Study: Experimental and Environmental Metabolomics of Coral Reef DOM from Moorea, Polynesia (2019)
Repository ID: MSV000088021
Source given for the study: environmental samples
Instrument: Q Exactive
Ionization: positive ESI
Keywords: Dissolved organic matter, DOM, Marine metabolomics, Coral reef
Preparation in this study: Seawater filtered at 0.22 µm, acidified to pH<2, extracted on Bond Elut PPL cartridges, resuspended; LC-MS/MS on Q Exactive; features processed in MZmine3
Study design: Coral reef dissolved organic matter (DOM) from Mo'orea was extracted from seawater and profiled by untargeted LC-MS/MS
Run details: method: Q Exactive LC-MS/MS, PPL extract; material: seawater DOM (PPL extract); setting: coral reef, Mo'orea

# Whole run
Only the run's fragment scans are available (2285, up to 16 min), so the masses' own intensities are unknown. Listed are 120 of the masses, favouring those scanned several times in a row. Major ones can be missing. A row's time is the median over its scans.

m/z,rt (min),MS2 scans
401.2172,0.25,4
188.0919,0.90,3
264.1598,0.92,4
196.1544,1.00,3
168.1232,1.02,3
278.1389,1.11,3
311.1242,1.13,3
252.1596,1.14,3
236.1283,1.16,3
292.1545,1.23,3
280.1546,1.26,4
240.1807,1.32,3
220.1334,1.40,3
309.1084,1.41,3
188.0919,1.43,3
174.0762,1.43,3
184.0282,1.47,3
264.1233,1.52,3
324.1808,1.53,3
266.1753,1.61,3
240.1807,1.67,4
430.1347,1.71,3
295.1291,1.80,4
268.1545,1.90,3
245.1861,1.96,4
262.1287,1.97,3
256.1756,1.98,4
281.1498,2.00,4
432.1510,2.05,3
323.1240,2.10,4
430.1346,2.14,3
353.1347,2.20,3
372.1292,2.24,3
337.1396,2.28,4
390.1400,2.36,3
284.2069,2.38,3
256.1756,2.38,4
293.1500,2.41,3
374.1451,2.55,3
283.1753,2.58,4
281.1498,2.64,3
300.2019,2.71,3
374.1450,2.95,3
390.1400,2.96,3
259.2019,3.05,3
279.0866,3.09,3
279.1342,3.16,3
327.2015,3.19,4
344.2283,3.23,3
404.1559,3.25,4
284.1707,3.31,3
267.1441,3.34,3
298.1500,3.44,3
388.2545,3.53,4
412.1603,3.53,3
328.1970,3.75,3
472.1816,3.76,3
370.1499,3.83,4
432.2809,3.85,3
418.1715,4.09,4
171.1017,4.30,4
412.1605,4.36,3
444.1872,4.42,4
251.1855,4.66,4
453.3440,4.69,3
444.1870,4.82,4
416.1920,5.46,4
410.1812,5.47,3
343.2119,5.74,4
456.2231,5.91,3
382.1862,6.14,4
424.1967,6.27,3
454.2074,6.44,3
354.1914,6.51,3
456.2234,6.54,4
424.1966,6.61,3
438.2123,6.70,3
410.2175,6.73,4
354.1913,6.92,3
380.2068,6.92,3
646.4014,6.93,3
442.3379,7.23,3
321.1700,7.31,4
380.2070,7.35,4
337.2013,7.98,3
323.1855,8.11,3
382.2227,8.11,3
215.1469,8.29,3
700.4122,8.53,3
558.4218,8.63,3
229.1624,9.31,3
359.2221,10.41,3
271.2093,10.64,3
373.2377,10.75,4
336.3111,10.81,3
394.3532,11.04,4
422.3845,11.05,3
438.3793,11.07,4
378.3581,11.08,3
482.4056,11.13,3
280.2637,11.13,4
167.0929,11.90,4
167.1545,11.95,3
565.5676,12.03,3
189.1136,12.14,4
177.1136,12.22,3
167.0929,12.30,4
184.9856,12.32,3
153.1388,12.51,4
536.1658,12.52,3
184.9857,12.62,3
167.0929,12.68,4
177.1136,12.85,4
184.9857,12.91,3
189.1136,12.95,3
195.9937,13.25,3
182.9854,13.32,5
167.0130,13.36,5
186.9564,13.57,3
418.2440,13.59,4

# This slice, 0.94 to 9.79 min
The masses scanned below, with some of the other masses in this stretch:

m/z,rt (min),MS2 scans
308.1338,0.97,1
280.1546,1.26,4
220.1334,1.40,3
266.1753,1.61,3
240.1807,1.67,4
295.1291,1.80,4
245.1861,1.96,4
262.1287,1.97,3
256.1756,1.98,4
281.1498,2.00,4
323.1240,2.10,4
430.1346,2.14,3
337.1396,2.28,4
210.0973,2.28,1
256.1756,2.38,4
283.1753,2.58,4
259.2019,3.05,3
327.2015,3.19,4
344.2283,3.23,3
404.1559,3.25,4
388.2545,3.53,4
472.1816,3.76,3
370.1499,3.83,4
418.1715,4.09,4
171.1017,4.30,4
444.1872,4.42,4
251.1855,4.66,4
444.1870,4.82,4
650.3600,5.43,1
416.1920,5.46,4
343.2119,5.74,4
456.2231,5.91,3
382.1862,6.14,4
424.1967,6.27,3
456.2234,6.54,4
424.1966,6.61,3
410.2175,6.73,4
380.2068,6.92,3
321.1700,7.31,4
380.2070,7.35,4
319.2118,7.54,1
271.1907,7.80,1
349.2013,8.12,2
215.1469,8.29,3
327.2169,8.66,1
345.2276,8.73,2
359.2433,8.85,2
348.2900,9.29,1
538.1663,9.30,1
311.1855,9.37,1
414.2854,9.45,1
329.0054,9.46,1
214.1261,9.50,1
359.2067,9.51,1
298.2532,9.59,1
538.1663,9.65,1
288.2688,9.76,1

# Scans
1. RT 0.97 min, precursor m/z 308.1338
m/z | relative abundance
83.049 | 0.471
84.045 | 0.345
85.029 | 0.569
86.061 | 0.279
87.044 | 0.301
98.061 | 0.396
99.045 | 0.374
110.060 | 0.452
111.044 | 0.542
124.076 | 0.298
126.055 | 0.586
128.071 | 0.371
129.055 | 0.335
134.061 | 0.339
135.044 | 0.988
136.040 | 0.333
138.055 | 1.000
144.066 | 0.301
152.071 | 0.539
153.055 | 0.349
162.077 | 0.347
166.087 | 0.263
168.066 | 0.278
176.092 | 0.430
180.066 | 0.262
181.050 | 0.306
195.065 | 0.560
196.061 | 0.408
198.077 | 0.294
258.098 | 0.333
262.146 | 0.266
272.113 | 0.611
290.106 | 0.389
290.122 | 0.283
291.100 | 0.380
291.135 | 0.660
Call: Ion C12H22NO8+, likely [M+H]+ of C12H21NO8; structure open. (p = 0.94). Class: Organooxygen compounds.
Peak assignments:
  272.113 C12H18NO6+ (loss of 2 H2O)
  258.098 C11H16NO6+
  198.077 C9H12NO4+
  196.061 C9H10NO4+
  195.065 C10H11O4+
  181.050 C9H9O4+
  180.066 C9H10NO3+
  176.092 C7H14NO4+
  168.066 C8H10NO3+
  166.087 C9H12NO2+
  162.077 C6H12NO4+
  153.055 C8H9O3+
  152.071 C8H10NO2+
  144.066 C6H10NO3+
  138.055 C7H8NO2+
  136.040 C7H6NO2+
  135.044 C8H7O2+
  134.061 C8H8NO+
  129.055 C6H9O3+
  128.071 C6H10NO2+
  126.055 C6H8NO2+
  124.076 C7H10NO+
  111.044 C6H7O2+
  110.060 C6H8NO+
  99.045 C5H7O2+
  98.061 C5H8NO+
  87.044 C4H7O2+
  86.061 C4H8NO+
  85.029 C4H5O2+
  84.045 C4H6NO+
  83.049 C5H7O+

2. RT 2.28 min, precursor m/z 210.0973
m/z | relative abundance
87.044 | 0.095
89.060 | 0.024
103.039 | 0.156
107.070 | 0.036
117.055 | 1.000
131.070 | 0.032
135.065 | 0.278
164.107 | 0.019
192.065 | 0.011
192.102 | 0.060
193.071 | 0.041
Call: Ion C7H16NO6+, likely [M+NH4]+ of C7H12O6; structure open. (p = 0.96).
Peak assignments:
  193.071 C7H13O6+ (loss of NH3)
  135.065 C5H11O4+ (loss of C2H5NO2)
  117.055 C5H9O3+ (loss of C2H7NO3)
  103.039 C4H7O3+
  87.044 C4H7O2+

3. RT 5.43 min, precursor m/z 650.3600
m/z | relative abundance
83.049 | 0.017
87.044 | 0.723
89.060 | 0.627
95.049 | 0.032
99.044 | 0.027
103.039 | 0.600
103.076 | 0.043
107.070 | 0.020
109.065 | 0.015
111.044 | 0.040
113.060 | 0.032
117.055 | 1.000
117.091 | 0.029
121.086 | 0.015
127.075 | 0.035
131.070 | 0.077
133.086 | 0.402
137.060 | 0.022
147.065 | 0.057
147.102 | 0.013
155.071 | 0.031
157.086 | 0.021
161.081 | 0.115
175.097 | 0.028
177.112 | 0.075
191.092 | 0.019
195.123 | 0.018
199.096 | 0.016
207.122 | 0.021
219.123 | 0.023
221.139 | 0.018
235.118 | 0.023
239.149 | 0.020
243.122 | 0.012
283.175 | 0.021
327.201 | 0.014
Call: Ion C27H56NO16+, likely [M+NH4]+ of C27H52O16; structure open. (p = 0.95). Class: Carboxylic acids and derivatives.
Peak assignments:
  177.112 C8H17O4+
  161.081 C7H13O4+
  147.065 C6H11O4+
  133.086 C6H13O3+
  131.070 C6H11O3+
  117.055 C5H9O3+
  111.044 C6H7O2+
  103.076 C5H11O2+
  103.039 C4H7O3+
  89.060 C4H9O2+
  87.044 C4H7O2+

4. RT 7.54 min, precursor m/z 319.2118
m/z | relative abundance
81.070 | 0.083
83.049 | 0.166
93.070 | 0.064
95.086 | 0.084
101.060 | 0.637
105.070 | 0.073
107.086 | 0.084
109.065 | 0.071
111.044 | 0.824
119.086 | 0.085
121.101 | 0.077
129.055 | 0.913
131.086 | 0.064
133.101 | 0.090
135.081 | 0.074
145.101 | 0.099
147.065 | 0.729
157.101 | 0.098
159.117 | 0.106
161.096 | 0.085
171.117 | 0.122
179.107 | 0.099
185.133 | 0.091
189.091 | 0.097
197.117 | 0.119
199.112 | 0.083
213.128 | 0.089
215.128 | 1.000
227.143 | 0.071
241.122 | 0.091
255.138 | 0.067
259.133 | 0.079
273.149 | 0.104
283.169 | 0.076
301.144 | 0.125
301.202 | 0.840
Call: Ion C16H31O6+, likely [M+H]+ of C16H30O6; structure open. (p = 0.96). Class: Fatty Acyls.
Ranked candidates for C16H30O6 [M+H]+:
  bis(3-hydroxy-2,2-dimethylpropyl) hexanedioate, CC(C)(CO)COC(=O)CCCCC(=O)OCC(C)(C)CO, p=0.21
  bis(5-hydroxypentyl) hexanedioate, O=C(CCCCC(=O)OCCCCCO)OCCCCCO, p=0.05
  something else, p=0.74
Peak assignments:
  301.202 C16H29O5+ (loss of H2O)
  215.128 C11H19O4+
  185.133 C14H17+
  171.117 C13H15+
  161.096 C11H13O+
  159.117 C12H15+
  157.101 C12H13+
  147.065 C6H11O4+
  145.101 C11H13+
  135.081 C9H11O+
  133.101 C10H13+
  131.086 C10H11+
  129.055 C6H9O3+
  121.101 C9H13+
  119.086 C9H11+
  111.044 C6H7O2+
  109.065 C7H9O+
  107.086 C8H11+
  105.070 C8H9+
  101.060 C5H9O2+
  95.086 C7H11+
  93.070 C7H9+
  83.049 C5H7O+
  81.070 C6H9+

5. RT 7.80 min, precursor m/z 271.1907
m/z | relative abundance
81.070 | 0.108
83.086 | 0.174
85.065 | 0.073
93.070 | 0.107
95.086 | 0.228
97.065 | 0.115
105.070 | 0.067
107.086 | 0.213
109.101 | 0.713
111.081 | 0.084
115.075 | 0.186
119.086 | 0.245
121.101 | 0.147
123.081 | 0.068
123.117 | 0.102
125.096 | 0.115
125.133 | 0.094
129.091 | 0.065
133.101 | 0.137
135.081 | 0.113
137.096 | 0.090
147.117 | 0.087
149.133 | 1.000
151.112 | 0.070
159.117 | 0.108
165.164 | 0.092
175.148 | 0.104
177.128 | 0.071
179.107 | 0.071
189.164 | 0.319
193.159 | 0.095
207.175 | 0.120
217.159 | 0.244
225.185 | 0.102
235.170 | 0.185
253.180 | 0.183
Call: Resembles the [M+H]+ spectrum of Verrucarol (CC1=CC2OC3CC(O)C(C)(C2(CO)CC1)C31CO1, m/z 267.1591); the precursor differs by +H4. Ion C15H27O4+, neutral C15H26O4. The formula is firmer than the structure.
Peak assignments:
  253.180 C15H25O3+ (loss of H2O)
  235.170 C15H23O2+ (loss of 2 H2O)
  217.159 C15H21O+ (loss of 3 H2O)
  207.175 C14H23O+ (loss of CH2O2 + H2O)
  193.159 C13H21O+ (loss of C2H6O3)
  189.164 C14H21+
  177.128 C12H17O+
  175.148 C13H19+
  165.164 C12H21+
  159.117 C12H15+
  151.112 C10H15O+
  149.133 C11H17+
  147.117 C11H15+
  137.096 C9H13O+
  135.081 C9H11O+
  133.101 C10H13+
  125.133 C9H17+
  125.096 C8H13O+
  123.117 C9H15+
  123.081 C8H11O+
  121.101 C9H13+
  119.086 C9H11+
  109.101 C8H13+
  107.086 C8H11+
  105.070 C8H9+
  97.065 C6H9O+
  95.086 C7H11+
  93.070 C7H9+
  83.086 C6H11+
  81.070 C6H9+

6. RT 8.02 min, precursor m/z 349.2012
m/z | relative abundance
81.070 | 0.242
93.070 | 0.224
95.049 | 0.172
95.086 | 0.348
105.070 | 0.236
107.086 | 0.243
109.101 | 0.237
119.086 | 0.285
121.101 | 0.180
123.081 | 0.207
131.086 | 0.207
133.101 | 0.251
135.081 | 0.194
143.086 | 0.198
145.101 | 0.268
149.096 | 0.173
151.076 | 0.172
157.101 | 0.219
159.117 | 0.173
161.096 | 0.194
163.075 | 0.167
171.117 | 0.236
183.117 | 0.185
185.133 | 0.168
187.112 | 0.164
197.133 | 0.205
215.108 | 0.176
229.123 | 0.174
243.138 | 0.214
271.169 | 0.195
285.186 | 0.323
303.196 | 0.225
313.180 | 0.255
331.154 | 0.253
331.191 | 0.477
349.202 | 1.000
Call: Level 3: related to the [M+H]+ ion of 3,8,12,16-tetramethyl-7,18-dioxatricyclo[13.3.0.06,8]octadeca-2,11,15-trien-17-one, CC1=CCCC2(C)OC2CCC(C)=CC2OC(=O)C(C)=C2CC1, with +O2 (+31.9898 Da). So [M+H]+ of C20H28O5. The formula is firmer than the structure.
Peak assignments:
  349.202 precursor
  331.191 C20H27O4+ (loss of H2O)
  313.180 C20H25O3+ (loss of 2 H2O)
  303.196 C19H27O3+ (loss of CH2O2)
  285.186 C19H25O2+ (loss of CH2O2 + H2O)
  243.138 C16H19O2+
  229.123 C15H17O2+
  215.108 C14H15O2+
  197.133 C15H17+
  185.133 C14H17+
  183.117 C14H15+
  171.117 C13H15+
  163.075 C10H11O2+
  161.096 C11H13O+
  159.117 C12H15+
  157.101 C12H13+
  151.076 C9H11O2+
  149.096 C10H13O+
  145.101 C11H13+
  135.081 C9H11O+
  133.101 C10H13+
  131.086 C10H11+
  121.101 C9H13+
  119.086 C9H11+
  109.101 C8H13+
  107.086 C8H11+
  105.070 C8H9+
  95.086 C7H11+
  93.070 C7H9+
  81.070 C6H9+

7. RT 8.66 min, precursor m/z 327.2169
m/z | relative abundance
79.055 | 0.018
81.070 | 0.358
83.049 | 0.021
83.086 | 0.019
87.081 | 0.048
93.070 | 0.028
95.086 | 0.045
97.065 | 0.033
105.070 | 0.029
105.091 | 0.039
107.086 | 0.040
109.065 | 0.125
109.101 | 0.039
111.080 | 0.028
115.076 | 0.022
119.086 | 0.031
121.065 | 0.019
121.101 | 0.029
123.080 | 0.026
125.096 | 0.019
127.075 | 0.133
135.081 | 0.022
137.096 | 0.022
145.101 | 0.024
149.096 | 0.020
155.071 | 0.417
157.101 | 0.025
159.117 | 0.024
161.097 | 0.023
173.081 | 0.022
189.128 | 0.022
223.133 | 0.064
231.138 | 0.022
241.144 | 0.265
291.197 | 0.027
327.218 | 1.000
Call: Best ion formula, uncertain: C18H31O5+. (p = 0.84).
Peak assignments:
  327.218 precursor
  241.144 C13H21O4+ (loss of C5H10O)
  231.138 C15H19O2+
  223.133 C13H19O3+
  173.081 C8H13O4+
  161.097 C11H13O+
  159.117 C12H15+
  157.101 C12H13+
  155.071 C8H11O3+
  149.096 C10H13O+
  145.101 C11H13+
  137.096 C9H13O+
  135.081 C9H11O+
  127.075 C7H11O2+
  125.096 C8H13O+
  123.080 C8H11O+
  121.101 C9H13+
  121.065 C8H9O+
  119.086 C9H11+
  115.076 C6H11O2+
  111.080 C7H11O+
  109.101 C8H13+
  109.065 C7H9O+
  107.086 C8H11+
  105.091 C5H13O2+
  105.070 C8H9+
  97.065 C6H9O+
  95.086 C7H11+
  93.070 C7H9+
  87.081 C5H11O+
  83.086 C6H11+
  83.049 C5H7O+
  81.070 C6H9+
  79.055 C6H7+

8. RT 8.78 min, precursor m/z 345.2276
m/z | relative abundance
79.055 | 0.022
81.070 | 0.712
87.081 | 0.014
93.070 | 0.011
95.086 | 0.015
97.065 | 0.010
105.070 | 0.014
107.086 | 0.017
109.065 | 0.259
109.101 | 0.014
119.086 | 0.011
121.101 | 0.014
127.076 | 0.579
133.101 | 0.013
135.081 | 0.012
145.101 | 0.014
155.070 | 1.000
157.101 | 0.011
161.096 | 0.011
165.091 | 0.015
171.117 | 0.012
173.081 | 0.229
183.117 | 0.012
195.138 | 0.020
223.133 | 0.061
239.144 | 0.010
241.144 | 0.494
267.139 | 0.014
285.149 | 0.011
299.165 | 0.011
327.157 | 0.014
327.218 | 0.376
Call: Ion C18H33O6+, likely [M+H]+ of C18H32O6; structure open. (p = 0.99).
Peak assignments:
  327.218 C18H31O5+ (loss of H2O)
  241.144 C13H21O4+
  173.081 C8H13O4+
  155.070 C8H11O3+
  127.076 C7H11O2+
  109.065 C7H9O+
  81.070 C6H9+

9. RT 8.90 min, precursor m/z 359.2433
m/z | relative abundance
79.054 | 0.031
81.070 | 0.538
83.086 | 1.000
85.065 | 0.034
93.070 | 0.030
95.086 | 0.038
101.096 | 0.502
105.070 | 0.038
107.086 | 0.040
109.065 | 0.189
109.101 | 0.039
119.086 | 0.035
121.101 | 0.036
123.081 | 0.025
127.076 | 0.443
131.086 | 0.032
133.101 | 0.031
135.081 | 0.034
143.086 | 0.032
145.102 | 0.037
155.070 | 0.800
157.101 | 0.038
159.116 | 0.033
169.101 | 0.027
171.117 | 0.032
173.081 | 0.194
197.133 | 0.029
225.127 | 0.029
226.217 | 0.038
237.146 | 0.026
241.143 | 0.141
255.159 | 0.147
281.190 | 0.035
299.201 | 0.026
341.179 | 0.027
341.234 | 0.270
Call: Ion C19H35O6+, likely [M+H]+ of C19H34O6; structure open. (p = 0.84).
Peak assignments:
  255.159 C14H23O4+
  241.143 C13H21O4+
  173.081 C8H13O4+
  155.070 C8H11O3+
  127.076 C7H11O2+
  109.065 C7H9O+
  101.096 C6H13O+
  83.086 C6H11+
  81.070 C6H9+

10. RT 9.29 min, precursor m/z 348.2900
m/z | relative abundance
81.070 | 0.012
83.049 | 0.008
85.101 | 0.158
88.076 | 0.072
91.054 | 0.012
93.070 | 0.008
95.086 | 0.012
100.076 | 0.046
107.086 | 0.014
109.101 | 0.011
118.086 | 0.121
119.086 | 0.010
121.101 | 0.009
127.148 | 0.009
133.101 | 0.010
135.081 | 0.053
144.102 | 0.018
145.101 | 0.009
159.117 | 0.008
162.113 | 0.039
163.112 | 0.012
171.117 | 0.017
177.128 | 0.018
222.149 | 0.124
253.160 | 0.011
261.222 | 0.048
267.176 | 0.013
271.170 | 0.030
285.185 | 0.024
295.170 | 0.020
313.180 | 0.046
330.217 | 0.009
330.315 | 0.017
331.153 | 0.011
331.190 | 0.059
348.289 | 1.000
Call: Best ion formula, uncertain: C22H38NO2+. (p = 0.79).
Peak assignments:
  348.289 precursor
  261.222 C18H29O+ (loss of C4H9NO)
  222.149 C13H20NO2+
  177.128 C12H17O+
  171.117 C13H15+
  163.112 C11H15O+
  159.117 C12H15+
  145.101 C11H13+
  144.102 C7H14NO2+
  135.081 C9H11O+
  133.101 C10H13+
  127.148 C9H19+
  121.101 C9H13+
  119.086 C9H11+
  118.086 C5H12NO2+
  109.101 C8H13+
  107.086 C8H11+
  100.076 C5H10NO+
  95.086 C7H11+
  93.070 C7H9+
  91.054 C7H7+
  88.076 C4H10NO+
  85.101 C6H13+
  83.049 C5H7O+
  81.070 C6H9+

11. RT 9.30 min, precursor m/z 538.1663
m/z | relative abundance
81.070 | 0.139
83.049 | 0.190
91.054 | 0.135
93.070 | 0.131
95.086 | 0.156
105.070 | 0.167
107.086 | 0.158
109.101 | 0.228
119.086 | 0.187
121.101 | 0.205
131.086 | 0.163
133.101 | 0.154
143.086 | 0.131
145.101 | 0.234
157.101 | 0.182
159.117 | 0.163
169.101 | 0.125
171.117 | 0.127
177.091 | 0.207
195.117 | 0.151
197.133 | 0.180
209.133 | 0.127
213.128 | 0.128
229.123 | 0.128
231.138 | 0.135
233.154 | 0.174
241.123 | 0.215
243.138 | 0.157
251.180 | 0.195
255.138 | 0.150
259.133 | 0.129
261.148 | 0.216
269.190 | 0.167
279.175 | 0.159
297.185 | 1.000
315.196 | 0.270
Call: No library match. No formula scored well. Low-mass fragments fit 171.117 C13H15+, 169.101 C13H13+, 159.117 C12H15+, 157.101 C12H13+, 145.101 C11H13+, 143.086 C11H11+, 133.101 C10H13+, 131.086 C10H11+, 121.101 C9H13+, 119.086 C9H11+, 109.101 C8H13+, 107.086 C8H11+, 105.070 C8H9+, 95.086 C7H11+, 93.070 C7H9+, 91.054 C7H7+, 83.049 C5H7O+, 81.070 C6H9+.

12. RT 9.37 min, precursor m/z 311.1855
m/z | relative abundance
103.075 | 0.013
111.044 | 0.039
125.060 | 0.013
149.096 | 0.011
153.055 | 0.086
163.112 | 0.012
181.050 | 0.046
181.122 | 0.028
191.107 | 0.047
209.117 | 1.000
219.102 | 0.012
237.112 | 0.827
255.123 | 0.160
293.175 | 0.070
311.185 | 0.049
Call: Ion C17H27O5+, likely [M+H]+ of C17H26O5; structure open. (p = 0.83).
Peak assignments:
  311.185 precursor
  293.175 C17H25O4+ (loss of H2O)
  255.123 C13H19O5+ (loss of C4H8)
  237.112 C13H17O4+ (loss of C4H10O)
  209.117 C12H17O3+
  191.107 C12H15O2+
  181.050 C9H9O4+
  153.055 C8H9O3+

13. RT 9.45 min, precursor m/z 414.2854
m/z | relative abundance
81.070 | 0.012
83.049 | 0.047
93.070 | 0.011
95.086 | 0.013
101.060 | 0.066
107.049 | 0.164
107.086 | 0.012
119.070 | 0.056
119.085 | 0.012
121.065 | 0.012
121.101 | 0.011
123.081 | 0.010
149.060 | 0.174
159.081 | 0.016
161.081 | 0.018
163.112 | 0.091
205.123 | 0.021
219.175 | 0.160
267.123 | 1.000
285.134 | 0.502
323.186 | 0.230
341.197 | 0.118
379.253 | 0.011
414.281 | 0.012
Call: Ion formula C22H40NO6+; adduct and structure open. Much of the strong signal is not assigned to this ion.

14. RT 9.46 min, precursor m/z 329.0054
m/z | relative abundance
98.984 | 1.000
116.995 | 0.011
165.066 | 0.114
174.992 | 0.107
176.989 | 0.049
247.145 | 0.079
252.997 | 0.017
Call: Best ion formula, uncertain: C9H19Cl3O4P+. The selected precursor is its M+2 isotope peak. (p = 0.67)

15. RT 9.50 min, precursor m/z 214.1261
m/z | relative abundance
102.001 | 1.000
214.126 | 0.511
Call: [M+H]+ of C11H19NOS, probably Octhilinone, CCCCCCCCn1sccc1=O. This scan alone may not settle the call. (p = 0.88).
Ranked candidates for C11H19NOS [M+H]+:
  Octhilinone, CCCCCCCCn1sccc1=O, p=0.88
  something else, p=0.12
Peak assignments:
  214.126 precursor
  102.001 C3H4NOS+

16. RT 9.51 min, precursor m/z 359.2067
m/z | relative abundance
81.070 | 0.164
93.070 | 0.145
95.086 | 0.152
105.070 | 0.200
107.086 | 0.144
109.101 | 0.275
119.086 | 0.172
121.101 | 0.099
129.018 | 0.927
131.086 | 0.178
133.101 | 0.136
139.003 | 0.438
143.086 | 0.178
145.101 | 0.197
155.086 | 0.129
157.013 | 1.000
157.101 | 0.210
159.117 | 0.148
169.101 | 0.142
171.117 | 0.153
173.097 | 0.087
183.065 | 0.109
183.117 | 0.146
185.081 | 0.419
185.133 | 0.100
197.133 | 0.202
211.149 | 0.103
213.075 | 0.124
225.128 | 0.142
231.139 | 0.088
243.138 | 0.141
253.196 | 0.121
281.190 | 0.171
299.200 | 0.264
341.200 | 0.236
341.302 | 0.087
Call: Ion C18H31O7+, likely [M+H]+ of C18H30O7; structure open. (p = 0.89). Class: Carboxylic acids and derivatives.
Peak assignments:
  243.138 C16H19O2+
  231.139 C15H19O2+
  225.128 C16H17O+
  213.075 C10H13O5+
  211.149 C16H19+
  197.133 C15H17+
  185.133 C14H17+
  185.081 C9H13O4+
  183.117 C14H15+
  183.065 C9H11O4+
  173.097 C12H13O+
  171.117 C13H15+
  169.101 C13H13+
  159.117 C12H15+
  157.101 C12H13+
  157.013 C6H5O5+
  155.086 C12H11+
  145.101 C11H13+
  143.086 C11H11+
  133.101 C10H13+
  131.086 C10H11+
  129.018 C5H5O4+
  121.101 C9H13+
  119.086 C9H11+
  109.101 C8H13+
  107.086 C8H11+
  105.070 C8H9+
  95.086 C7H11+
  93.070 C7H9+
  81.070 C6H9+

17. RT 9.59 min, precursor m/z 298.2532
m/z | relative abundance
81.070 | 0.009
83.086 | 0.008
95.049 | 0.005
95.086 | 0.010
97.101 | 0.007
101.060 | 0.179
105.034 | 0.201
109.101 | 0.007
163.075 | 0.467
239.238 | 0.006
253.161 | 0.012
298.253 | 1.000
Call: Best ion formula, uncertain: C21H32N+. Possibly formed in the source.

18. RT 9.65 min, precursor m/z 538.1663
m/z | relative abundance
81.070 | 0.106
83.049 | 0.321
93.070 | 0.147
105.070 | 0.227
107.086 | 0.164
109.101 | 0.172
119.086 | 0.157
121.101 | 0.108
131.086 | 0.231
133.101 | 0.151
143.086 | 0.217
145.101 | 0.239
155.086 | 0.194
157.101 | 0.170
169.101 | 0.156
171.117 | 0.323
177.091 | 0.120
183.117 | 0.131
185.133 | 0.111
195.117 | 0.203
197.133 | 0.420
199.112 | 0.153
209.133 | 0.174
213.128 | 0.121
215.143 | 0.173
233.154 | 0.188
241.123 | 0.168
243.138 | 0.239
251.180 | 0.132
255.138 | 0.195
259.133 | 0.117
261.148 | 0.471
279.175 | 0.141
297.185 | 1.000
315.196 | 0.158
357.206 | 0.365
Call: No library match. Candidate ion formulas, none certain: C19H34NNaO13P+ 0.09. Low-mass fragments fit 171.117 C13H15+, 169.101 C13H13+, 157.101 C12H13+, 155.086 C12H11+, 145.101 C11H13+, 143.086 C11H11+, 133.101 C10H13+, 131.086 C10H11+, 121.101 C9H13+, 119.086 C9H11+, 109.101 C8H13+, 107.086 C8H11+, 105.070 C8H9+, 93.070 C7H9+, 83.049 C5H7O+, 81.070 C6H9+.

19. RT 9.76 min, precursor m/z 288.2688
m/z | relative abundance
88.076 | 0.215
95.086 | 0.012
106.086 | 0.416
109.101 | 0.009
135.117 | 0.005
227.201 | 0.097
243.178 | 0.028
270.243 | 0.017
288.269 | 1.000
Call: Best ion formula, uncertain: C20H34N+. Another ion of the same compound would help confirm this.

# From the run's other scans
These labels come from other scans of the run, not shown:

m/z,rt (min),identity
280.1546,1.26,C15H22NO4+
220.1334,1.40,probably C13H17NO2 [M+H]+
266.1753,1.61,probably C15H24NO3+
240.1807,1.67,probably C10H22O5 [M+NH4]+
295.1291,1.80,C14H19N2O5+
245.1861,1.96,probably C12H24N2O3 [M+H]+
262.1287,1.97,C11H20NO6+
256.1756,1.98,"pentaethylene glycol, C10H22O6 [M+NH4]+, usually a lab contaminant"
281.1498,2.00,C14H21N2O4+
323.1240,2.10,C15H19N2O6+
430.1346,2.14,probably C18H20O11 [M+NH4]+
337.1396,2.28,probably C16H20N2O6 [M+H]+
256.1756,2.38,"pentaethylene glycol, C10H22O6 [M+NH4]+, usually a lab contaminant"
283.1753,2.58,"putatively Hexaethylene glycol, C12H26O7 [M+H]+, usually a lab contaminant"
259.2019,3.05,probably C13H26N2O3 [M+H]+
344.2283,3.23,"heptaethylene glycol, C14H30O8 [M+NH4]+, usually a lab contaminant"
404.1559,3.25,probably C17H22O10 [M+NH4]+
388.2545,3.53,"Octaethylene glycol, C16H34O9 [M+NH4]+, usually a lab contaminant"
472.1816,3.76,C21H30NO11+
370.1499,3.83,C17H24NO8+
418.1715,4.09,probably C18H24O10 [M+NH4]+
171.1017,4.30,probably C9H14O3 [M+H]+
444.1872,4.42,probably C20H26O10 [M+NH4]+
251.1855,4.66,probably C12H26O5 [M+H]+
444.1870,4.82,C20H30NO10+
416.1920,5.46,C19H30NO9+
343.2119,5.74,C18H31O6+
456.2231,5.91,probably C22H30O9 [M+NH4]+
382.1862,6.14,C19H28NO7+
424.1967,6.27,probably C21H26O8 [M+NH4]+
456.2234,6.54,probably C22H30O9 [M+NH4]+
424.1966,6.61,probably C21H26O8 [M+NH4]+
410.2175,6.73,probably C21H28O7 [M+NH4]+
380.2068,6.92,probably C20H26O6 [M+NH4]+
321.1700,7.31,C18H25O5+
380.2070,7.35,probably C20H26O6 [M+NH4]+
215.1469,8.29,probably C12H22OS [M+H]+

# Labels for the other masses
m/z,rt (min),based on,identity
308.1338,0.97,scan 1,probably C12H21NO8 [M+H]+
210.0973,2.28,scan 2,probably C7H12O6 [M+NH4]+
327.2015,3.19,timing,"probably [M+H]+ of the molecule that gives 344.2283 (heptaethylene glycol), usually a lab contaminant"
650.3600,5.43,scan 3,"probably C27H52O16 [M+NH4]+, in a PEG-type series, so probably a contaminant"
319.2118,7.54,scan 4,probably C16H30O6 [M+H]+
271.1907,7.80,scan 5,probably C15H26O4 [M+H]+
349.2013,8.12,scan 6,probably C20H28O5 [M+H]+
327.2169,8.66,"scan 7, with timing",probably [M+H-H2O]+ of the molecule that gives 345.2276 (C18H32O6)
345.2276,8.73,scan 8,probably C18H32O6 [M+H]+
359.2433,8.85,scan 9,probably C19H34O6 [M+H]+
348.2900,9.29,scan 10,tentatively C22H38NO2+
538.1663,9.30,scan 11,unknown
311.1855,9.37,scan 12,probably C17H26O5 [M+H]+
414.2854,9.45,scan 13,probably C22H40NO6+ (the spectrum may be mixed)
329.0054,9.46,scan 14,perhaps an isotope peak of C9H19Cl3O4P+
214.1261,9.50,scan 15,"likely Octhilinone, C11H19NOS [M+H]+, usually a lab contaminant"
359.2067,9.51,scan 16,probably C18H30O7 [M+H]+
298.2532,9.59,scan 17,tentatively C21H32N+
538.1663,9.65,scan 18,unknown
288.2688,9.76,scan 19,tentatively C20H34N+

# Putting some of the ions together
- At 3.23 min, 2 masses probably come from one molecule, heptaethylene glycol (C14H30O8), usually a lab contaminant: 344.2283 [M+NH4]+ and 327.2015 [M+H]+.
- At 8.73 min, 2 masses probably come from one molecule, C18H32O6: 345.2276 [M+H]+ and 327.2169 [M+H-H2O]+.